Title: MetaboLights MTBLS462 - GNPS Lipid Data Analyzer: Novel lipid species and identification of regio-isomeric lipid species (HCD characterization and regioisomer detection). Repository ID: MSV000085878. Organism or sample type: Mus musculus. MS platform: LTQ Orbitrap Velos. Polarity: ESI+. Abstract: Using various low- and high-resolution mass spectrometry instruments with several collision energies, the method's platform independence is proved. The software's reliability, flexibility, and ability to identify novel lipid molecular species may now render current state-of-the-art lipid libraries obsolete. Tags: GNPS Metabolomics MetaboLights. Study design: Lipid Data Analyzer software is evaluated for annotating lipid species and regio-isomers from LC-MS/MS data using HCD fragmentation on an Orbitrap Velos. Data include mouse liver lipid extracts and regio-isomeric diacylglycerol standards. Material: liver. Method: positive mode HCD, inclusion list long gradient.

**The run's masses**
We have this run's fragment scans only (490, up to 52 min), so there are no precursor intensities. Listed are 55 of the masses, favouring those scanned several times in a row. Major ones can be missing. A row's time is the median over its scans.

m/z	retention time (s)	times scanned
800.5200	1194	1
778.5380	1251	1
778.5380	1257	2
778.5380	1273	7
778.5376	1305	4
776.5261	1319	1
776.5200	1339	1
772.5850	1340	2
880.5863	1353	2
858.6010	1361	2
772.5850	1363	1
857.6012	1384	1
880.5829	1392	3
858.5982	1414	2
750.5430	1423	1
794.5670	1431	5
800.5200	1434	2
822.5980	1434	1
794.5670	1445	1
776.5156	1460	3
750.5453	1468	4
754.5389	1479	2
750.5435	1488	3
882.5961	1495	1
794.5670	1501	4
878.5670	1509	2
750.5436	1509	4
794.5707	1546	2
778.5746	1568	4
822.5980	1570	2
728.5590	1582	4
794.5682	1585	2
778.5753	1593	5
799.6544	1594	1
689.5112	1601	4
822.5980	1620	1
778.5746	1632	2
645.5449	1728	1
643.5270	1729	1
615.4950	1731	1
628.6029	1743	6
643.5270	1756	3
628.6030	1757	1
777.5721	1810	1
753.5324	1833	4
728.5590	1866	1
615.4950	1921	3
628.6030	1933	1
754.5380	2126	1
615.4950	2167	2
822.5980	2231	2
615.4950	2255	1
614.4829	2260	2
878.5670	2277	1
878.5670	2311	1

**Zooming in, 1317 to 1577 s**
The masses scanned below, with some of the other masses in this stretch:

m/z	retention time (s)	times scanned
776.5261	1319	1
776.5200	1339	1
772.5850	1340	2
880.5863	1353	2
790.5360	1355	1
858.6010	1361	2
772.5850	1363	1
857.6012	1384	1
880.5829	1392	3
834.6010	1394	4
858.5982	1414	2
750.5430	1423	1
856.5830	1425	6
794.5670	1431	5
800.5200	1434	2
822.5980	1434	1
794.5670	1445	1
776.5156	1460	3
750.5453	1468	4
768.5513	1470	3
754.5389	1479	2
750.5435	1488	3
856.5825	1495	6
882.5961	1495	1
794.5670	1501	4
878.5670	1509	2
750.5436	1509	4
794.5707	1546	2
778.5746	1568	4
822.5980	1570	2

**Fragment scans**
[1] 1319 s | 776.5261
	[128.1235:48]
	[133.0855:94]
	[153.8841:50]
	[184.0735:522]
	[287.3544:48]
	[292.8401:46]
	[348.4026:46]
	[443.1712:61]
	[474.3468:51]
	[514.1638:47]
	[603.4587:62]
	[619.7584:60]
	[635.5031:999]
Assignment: Composition C44H75NO8P+; not identified further. Class: Glycerophospholipids.

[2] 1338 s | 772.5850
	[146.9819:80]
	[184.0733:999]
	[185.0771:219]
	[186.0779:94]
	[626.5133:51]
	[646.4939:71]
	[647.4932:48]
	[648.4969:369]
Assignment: Ion formula probably C43H83NO8P+.

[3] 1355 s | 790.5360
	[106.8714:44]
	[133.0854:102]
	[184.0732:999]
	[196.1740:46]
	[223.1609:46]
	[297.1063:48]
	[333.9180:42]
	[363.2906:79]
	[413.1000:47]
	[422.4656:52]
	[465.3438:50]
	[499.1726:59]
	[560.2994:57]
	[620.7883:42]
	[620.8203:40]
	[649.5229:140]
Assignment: Composition C45H77NO8P+; not identified further. Class: Glycerophospholipids.

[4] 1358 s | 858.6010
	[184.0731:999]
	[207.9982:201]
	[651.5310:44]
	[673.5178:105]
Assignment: Lipid PC 42:8 (C50H84NO8P, [M+H]+); chains and positions are not fixed.

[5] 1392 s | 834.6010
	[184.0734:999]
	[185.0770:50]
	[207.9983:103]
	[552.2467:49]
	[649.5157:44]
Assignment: C48H85NO8P+; most likely C48H84NO8P as [M+H]+. No structure assigned. Class: Glycerophospholipids.

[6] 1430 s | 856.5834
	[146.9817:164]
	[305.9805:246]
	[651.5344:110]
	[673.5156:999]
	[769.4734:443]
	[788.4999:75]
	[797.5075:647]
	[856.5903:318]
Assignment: Lipid PC 40:6 (C48H84NO8P, [M+Na]+); chains and positions are not fixed.

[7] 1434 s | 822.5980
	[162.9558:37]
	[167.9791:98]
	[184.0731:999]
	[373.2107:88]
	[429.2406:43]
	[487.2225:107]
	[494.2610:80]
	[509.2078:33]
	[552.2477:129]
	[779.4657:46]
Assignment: C47H85NO8P+; most likely C47H84NO8P as [M+H]+. No structure assigned.

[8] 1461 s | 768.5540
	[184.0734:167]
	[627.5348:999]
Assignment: Composition C43H79NO8P+; not identified further.

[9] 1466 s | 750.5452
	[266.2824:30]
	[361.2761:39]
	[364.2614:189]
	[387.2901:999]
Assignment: Composition C43H77NO7P+; not identified further. Class: Glycerophospholipids.

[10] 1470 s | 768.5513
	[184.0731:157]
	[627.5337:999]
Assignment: Composition C43H79NO8P+; not identified further. Class: Glycerophospholipids.

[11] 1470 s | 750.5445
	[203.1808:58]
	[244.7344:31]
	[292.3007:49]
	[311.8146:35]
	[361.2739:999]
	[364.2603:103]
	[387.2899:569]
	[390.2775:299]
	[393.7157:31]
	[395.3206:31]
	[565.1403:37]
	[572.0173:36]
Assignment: Composition C43H77NO7P+; not identified further. Class: Glycerophospholipids.

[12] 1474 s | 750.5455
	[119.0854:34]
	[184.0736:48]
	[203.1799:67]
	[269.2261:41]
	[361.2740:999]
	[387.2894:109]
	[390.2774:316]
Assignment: Composition C43H77NO7P+; not identified further. Class: Glycerophospholipids.

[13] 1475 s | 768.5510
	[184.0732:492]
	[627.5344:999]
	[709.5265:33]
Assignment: Composition C43H79NO8P+; not identified further. Class: Glycerophospholipids.

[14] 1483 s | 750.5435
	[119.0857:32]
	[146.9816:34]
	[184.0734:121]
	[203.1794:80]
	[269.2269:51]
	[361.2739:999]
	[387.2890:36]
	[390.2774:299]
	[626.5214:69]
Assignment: C43H77NO7P+; most likely C43H76NO7P as [M+H]+. No structure assigned.

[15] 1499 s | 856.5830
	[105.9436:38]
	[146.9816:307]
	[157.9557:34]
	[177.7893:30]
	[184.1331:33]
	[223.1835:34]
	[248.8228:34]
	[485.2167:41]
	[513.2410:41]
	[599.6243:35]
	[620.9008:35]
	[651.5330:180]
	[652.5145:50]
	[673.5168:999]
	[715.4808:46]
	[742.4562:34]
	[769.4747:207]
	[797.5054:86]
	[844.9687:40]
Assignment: Lipid PC 40:6 (C48H84NO8P, [M+Na]+); chains and positions are not fixed.

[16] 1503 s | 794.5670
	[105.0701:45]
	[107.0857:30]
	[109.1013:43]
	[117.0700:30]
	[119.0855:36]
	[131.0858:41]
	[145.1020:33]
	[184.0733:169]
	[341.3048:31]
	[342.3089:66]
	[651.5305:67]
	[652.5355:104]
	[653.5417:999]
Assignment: Composition C45H81NO8P+; not identified further. Class: Glycerophospholipids.

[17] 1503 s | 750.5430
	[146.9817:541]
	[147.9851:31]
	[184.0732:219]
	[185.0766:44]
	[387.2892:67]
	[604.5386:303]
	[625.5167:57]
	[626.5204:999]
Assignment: Composition C43H77NO7P+; not identified further. Class: Glycerophospholipids.

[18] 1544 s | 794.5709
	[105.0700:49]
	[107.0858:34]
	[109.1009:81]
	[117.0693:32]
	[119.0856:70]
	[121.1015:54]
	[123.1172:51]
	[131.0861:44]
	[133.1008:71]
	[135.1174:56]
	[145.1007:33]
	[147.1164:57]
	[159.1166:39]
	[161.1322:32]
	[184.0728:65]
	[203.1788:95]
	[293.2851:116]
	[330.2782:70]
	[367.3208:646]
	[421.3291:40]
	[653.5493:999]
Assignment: Composition C45H81NO8P+; not identified further. Class: Glycerophospholipids.

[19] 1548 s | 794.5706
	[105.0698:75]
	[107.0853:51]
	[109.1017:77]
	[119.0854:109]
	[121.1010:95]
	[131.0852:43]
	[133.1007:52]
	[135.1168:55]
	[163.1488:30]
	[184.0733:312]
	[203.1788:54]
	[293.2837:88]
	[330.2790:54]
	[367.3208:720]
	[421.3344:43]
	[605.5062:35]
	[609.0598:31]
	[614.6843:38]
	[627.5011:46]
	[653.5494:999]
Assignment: Composition C45H81NO8P+; not identified further. Class: Glycerophospholipids.

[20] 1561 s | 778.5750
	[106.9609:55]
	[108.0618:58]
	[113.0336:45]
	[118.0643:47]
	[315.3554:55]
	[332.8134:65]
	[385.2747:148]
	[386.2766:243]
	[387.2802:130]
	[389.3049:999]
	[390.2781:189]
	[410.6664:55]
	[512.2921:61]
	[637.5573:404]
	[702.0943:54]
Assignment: C45H81NO7P+; most likely C45H80NO7P as [M+H]+. No structure assigned. Class: Glycerophospholipids.

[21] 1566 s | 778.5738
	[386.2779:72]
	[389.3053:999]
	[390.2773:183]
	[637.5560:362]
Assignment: C45H81NO7P+; most likely C45H80NO7P as [M+H]+. No structure assigned. Class: Glycerophospholipids.

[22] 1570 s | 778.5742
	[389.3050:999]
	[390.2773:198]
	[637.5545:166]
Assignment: C45H81NO7P+; most likely C45H80NO7P as [M+H]+. No structure assigned. Class: Glycerophospholipids.

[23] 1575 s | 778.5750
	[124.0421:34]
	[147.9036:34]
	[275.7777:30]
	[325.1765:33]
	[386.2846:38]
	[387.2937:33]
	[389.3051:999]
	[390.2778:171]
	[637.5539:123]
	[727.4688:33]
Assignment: C45H81NO7P+; most likely C45H80NO7P as [M+H]+. No structure assigned. Class: Glycerophospholipids.

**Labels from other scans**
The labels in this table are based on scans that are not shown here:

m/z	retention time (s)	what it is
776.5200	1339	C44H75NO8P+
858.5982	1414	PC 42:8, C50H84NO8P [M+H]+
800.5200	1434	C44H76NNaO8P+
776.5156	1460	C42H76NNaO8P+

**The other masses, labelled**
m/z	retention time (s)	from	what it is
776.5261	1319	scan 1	C44H75NO8P+
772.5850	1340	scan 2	tentatively C43H83NO8P+
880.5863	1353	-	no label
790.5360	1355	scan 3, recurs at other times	C45H77NO8P+ (perhaps background, or a peak's tail)
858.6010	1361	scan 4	PC 42:8, C50H84NO8P [M+H]+
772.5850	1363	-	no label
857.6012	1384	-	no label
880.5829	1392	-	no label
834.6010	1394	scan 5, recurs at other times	probably C48H84NO8P [M+H]+ (perhaps background, or a peak's tail)
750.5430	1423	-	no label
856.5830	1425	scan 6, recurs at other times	PC 40:6, C48H84NO8P [M+Na]+ (perhaps background, or a peak's tail)
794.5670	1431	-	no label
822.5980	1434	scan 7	probably C47H84NO8P [M+H]+
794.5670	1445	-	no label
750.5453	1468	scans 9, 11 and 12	C43H77NO7P+
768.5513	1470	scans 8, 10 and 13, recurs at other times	C43H79NO8P+ (perhaps background, or a peak's tail)
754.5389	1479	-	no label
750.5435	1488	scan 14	probably C43H76NO7P [M+H]+
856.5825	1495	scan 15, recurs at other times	PC 40:6, C48H84NO8P [M+Na]+ (perhaps background, or a peak's tail)
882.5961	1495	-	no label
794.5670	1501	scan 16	C45H81NO8P+
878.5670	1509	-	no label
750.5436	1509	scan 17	C43H77NO7P+
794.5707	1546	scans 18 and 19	C45H81NO8P+
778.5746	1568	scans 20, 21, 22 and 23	probably C45H80NO7P [M+H]+
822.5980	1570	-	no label